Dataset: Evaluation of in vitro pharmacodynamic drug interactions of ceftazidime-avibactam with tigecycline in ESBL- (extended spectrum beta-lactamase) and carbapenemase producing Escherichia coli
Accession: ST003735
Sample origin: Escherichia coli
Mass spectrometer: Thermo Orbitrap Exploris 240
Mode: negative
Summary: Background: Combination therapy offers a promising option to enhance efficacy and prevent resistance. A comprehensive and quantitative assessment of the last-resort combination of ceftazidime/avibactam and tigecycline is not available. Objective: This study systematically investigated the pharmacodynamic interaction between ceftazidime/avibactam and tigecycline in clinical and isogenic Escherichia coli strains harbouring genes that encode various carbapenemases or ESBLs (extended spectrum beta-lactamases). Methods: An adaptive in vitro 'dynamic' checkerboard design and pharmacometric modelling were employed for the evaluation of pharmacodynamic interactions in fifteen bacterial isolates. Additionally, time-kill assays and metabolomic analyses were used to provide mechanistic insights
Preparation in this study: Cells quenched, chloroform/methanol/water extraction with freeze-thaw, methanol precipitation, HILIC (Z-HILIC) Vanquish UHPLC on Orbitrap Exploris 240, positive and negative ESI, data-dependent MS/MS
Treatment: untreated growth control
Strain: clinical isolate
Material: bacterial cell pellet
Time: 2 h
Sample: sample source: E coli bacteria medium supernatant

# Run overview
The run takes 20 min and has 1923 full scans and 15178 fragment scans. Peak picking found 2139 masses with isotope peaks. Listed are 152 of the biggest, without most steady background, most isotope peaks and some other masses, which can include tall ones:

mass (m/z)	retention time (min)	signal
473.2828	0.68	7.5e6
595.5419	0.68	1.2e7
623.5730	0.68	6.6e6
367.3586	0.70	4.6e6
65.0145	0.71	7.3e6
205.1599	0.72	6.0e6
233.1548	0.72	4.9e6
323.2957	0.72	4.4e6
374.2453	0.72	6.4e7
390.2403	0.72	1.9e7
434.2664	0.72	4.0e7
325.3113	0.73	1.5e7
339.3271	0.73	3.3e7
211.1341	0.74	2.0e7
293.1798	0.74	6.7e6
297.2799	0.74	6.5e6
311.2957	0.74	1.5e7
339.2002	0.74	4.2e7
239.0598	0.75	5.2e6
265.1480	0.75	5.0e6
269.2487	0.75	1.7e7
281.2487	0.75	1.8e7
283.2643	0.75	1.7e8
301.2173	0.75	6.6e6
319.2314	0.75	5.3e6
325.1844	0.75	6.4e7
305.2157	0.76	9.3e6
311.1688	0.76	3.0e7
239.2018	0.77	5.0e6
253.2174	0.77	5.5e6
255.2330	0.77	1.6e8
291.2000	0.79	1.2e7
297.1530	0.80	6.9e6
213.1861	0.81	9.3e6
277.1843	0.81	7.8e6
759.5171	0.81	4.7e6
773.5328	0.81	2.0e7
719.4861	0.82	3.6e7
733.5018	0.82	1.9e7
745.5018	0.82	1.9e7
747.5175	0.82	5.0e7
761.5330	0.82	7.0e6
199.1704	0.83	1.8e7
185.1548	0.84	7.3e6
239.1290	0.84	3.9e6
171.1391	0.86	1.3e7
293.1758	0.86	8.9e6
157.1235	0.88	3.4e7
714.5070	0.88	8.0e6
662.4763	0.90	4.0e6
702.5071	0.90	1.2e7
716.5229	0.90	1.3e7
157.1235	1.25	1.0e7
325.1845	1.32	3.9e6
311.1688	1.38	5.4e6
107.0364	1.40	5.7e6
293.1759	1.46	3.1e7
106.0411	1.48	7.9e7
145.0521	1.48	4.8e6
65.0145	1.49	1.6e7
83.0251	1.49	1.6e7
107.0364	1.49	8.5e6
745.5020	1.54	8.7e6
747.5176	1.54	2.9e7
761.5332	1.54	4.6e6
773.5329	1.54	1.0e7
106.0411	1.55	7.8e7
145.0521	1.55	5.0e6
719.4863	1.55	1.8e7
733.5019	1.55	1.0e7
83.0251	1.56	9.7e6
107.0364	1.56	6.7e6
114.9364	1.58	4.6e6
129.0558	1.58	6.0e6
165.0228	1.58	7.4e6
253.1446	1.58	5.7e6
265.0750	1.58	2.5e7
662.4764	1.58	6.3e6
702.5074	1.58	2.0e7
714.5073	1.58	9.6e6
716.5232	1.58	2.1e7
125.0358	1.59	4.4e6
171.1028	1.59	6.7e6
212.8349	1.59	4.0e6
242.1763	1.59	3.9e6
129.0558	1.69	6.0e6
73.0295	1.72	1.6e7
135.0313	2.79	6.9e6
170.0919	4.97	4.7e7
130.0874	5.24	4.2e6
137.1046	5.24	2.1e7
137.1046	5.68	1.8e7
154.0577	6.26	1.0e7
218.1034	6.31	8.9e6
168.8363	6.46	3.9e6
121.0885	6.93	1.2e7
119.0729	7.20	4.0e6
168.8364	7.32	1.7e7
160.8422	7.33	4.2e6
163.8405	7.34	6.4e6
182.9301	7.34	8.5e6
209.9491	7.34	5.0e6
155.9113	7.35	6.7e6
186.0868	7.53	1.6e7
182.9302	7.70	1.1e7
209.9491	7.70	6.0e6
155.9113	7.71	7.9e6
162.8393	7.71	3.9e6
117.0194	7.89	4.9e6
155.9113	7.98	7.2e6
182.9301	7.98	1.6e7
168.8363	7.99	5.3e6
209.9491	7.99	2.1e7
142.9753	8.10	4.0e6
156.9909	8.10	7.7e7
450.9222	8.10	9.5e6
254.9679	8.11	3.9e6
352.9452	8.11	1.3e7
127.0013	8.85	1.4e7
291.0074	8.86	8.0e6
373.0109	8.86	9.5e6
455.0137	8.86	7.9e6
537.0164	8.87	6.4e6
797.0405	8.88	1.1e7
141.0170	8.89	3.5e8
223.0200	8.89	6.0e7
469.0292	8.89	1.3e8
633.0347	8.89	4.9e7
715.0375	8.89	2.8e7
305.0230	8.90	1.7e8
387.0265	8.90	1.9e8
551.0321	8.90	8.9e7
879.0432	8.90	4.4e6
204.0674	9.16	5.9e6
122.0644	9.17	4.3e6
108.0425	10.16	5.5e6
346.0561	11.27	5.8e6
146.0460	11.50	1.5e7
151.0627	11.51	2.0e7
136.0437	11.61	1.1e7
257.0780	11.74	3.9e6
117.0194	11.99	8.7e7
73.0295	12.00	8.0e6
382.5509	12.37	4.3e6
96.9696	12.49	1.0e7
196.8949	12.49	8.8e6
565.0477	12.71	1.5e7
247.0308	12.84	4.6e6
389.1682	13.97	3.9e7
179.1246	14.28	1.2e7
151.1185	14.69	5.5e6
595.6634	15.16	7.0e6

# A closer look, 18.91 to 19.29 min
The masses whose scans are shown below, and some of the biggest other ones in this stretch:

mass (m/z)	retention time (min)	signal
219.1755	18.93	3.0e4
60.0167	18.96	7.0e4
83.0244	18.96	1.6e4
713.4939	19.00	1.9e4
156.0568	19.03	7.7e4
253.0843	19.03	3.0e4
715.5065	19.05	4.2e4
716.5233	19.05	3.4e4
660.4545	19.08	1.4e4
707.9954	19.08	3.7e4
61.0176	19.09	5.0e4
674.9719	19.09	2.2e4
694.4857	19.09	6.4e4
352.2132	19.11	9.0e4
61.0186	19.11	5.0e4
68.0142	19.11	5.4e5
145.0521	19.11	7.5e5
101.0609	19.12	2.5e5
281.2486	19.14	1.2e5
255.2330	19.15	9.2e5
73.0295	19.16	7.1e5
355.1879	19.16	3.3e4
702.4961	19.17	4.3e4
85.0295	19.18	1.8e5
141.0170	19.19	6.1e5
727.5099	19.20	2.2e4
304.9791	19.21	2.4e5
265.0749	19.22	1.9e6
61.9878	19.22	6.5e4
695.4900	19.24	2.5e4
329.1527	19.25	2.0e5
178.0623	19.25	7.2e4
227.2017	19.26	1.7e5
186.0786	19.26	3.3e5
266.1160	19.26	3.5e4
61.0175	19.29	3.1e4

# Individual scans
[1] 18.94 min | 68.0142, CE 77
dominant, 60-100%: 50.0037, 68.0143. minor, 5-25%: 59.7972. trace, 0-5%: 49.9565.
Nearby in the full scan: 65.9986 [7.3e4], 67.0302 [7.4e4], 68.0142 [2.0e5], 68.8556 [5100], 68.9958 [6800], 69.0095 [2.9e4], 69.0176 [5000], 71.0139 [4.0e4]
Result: Ion C3H2NO-, likely [M-H]- of C3H3NO; structure open. Confidence 0.91.
Annotated peaks:
- 68.0143 C3H2NO- (precursor)
- 50.0037 C3N- (H2O lost)

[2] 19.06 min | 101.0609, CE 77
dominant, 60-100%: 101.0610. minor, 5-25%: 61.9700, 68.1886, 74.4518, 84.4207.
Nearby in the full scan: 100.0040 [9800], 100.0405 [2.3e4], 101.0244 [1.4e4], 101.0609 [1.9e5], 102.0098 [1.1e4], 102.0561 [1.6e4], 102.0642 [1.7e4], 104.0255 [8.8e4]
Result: Tentative composition C5H9O2-. This scan alone may not settle the call.

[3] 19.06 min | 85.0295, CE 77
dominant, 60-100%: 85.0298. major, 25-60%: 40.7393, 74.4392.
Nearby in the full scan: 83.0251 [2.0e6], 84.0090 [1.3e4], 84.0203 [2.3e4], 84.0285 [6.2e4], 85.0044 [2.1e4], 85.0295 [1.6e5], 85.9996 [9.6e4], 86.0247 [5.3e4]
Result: Tentative composition C4H5O2-. This scan alone may not settle the call.

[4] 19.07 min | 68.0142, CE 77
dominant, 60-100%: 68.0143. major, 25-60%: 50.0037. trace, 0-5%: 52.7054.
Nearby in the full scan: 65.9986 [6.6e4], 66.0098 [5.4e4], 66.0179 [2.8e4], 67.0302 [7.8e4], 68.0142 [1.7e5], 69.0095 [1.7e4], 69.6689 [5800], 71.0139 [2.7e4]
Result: Ion C3H2NO-, likely [M-H]- of C3H3NO; structure open. This scan alone may not settle the call. Confidence 0.85.
Annotated peaks:
- 68.0143 C3H2NO- (precursor)
- 50.0037 C3N- (H2O lost)

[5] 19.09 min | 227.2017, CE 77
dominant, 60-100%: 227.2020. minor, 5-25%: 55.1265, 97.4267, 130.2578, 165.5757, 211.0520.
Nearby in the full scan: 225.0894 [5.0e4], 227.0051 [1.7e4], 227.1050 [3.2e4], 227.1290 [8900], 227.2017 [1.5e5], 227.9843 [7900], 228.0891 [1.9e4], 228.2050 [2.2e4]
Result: Tentative composition C14H27O2-. This scan alone may not settle the call.

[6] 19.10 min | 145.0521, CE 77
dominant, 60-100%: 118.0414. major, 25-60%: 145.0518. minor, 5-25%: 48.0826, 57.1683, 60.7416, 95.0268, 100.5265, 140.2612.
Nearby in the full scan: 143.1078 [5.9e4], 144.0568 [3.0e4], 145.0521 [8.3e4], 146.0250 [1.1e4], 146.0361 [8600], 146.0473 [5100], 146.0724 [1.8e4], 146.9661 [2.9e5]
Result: Ion C7H5N4-, likely [M-H]- of C7H6N4; structure open. This scan alone may not settle the call. Confidence 0.92.
Chance of each structure for C7H6N4 [M-H]-:
- 2-[2-(cyanomethyl)-1H-imidazol-5-yl]acetonitrile, N#CCc1cnc(CC#N)[nH]1 (0.10)
- none of these (0.90)
Annotated peaks:
- 145.0518 C7H5N4- (precursor)
- 118.0414 C6H4N3- (HCN lost)

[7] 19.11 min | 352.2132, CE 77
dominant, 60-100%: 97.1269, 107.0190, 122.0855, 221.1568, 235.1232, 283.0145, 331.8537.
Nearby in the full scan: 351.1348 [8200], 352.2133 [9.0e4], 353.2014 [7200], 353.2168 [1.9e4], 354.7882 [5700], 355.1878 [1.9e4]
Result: Tentative composition C19H30NO5-. Some main peaks are unassigned, so the spectrum may be mixed.

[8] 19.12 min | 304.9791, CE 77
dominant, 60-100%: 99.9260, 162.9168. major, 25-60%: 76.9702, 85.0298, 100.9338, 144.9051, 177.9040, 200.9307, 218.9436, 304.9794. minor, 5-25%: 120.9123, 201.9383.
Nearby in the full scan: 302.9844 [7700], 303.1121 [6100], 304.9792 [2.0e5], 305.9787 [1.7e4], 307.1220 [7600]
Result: Reads as inorganic or metal-containing ion. Confidence 0.80.

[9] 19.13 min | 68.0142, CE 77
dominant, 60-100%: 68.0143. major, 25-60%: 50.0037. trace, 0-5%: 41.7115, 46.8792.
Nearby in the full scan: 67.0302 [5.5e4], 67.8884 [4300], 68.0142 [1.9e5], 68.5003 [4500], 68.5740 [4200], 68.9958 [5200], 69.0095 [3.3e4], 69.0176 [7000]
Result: Ion C3H2NO-, likely [M-H]- of C3H3NO; structure open. This scan alone may not settle the call. Confidence 0.86.
Annotated peaks:
- 68.0143 C3H2NO- (precursor)
- 50.0037 C3N- (H2O lost)

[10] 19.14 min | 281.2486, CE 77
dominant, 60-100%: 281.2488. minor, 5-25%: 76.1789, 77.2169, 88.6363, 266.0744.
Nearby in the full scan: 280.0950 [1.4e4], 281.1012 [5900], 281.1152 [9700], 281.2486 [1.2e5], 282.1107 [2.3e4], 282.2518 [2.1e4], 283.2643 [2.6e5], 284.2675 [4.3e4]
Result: Ion formula C18H33O2-; adduct and structure open. This scan alone may not settle the call.

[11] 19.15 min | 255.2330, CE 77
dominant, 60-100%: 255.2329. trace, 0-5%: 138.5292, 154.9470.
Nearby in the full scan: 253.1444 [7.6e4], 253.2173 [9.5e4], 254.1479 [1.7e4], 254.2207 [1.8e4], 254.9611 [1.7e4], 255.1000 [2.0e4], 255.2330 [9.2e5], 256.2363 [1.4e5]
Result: Ion formula C16H31O2-; adduct and structure open. This scan alone may not settle the call.

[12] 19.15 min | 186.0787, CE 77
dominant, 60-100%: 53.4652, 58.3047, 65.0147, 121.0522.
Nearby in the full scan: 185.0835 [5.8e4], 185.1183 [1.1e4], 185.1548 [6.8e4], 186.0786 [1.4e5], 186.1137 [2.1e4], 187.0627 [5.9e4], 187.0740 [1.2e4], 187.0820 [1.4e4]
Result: Ion formula C9H8N5-; adduct and structure open. Confidence 0.99.
Annotated peaks:
- 121.0522 C5H5N4- (C4H3N lost)
- 65.0147 C3HN2- (C6H7N3 lost)

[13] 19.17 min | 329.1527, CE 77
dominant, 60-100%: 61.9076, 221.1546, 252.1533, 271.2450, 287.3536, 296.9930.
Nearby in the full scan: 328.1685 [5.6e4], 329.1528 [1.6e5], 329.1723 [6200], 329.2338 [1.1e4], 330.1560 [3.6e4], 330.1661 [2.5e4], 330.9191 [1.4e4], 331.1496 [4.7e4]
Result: Tentative composition C17H26ClO4-. This scan alone may not settle the call. Some main peaks are unassigned, so the spectrum may be mixed.

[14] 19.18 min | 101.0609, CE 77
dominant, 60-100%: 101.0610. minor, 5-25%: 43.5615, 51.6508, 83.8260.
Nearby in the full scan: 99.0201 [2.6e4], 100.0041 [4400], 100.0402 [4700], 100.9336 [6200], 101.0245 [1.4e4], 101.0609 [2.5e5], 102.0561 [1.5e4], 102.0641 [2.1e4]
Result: Ion formula C5H9O2-; adduct and structure open. This scan alone may not settle the call.

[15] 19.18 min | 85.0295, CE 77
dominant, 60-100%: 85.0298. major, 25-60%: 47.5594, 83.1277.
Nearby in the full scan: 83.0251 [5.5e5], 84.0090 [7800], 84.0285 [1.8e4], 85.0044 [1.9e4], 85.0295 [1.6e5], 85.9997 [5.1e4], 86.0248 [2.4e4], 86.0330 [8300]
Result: Tentative composition C4H5O2-. This scan alone may not settle the call.

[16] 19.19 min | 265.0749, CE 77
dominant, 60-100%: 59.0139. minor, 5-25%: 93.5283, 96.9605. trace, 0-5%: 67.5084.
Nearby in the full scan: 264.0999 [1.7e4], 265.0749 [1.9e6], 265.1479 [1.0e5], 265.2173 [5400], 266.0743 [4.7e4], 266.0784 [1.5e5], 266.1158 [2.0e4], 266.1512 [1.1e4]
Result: Tentative composition C10H17O6S-. This scan alone may not settle the call. Confidence 0.87.
Annotated peaks:
- 96.9605 HO4S- (C10H16O2 lost)
- 59.0139 C2H3O2-

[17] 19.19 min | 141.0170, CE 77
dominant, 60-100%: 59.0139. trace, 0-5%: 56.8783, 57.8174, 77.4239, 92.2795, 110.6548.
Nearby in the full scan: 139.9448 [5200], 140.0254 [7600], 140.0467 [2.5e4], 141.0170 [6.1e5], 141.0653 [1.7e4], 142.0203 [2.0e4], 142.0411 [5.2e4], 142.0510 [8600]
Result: Tentative composition C4H6NaO4-. This ion alone may not settle the call. Confidence 0.88.
Annotated peaks:
- 59.0139 C2H3O2- (C2H3NaO2 lost)

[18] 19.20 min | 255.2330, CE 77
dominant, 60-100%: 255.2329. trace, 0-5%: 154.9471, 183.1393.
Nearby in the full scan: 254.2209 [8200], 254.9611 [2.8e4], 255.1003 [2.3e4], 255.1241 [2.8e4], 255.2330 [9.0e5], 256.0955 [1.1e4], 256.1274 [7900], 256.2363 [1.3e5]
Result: Ion formula C16H31O2-; adduct and structure open. This scan alone may not settle the call.

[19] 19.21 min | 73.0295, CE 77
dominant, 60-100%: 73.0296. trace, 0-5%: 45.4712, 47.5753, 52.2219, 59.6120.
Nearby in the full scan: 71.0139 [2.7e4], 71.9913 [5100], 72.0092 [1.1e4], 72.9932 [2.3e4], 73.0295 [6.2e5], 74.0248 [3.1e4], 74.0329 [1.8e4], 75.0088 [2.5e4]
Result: Ion formula C3H5O2-; adduct and structure open. This scan alone may not settle the call.

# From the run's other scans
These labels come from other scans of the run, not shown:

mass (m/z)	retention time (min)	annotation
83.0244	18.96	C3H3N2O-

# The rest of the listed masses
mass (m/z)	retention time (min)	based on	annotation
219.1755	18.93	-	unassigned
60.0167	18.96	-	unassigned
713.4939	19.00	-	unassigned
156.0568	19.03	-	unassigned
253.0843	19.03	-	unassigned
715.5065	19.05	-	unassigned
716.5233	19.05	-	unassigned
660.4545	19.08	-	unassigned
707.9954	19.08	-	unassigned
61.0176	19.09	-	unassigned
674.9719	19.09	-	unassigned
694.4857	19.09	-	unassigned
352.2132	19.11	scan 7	tentatively C19H30NO5- (the spectrum may be mixed)
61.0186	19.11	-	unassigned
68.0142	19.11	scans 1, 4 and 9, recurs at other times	probably C3H3NO [M-H]- (perhaps background, or a peak's tail)
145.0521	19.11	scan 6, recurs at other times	probably C7H6N4 [M-H]- (perhaps background, or a peak's tail)
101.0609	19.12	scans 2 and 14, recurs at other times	tentatively C5H9O2- (perhaps background, or a peak's tail)
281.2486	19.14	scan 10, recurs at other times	probably C18H33O2- (perhaps background, or a peak's tail)
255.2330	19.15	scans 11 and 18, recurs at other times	probably C16H31O2- (perhaps background, or a peak's tail)
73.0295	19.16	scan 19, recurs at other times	probably C3H5O2- (perhaps background, or a peak's tail)
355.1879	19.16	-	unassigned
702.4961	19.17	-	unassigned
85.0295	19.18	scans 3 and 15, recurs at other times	tentatively C4H5O2- (perhaps background, or a peak's tail)
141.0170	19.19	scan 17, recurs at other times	tentatively C4H6NaO4- (perhaps background, or a peak's tail)
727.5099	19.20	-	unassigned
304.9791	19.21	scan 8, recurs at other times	probably an inorganic or metal-containing ion (perhaps background, or a peak's tail)
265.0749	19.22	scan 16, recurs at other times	tentatively C10H17O6S- (perhaps background, or a peak's tail)
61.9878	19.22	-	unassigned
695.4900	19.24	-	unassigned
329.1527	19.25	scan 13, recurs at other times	tentatively C17H26ClO4- (the spectrum may be mixed) (perhaps background, or a peak's tail)
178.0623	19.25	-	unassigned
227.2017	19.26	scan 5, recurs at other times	tentatively C14H27O2- (perhaps background, or a peak's tail)
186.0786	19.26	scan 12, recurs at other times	C9H8N5- (perhaps background, or a peak's tail)
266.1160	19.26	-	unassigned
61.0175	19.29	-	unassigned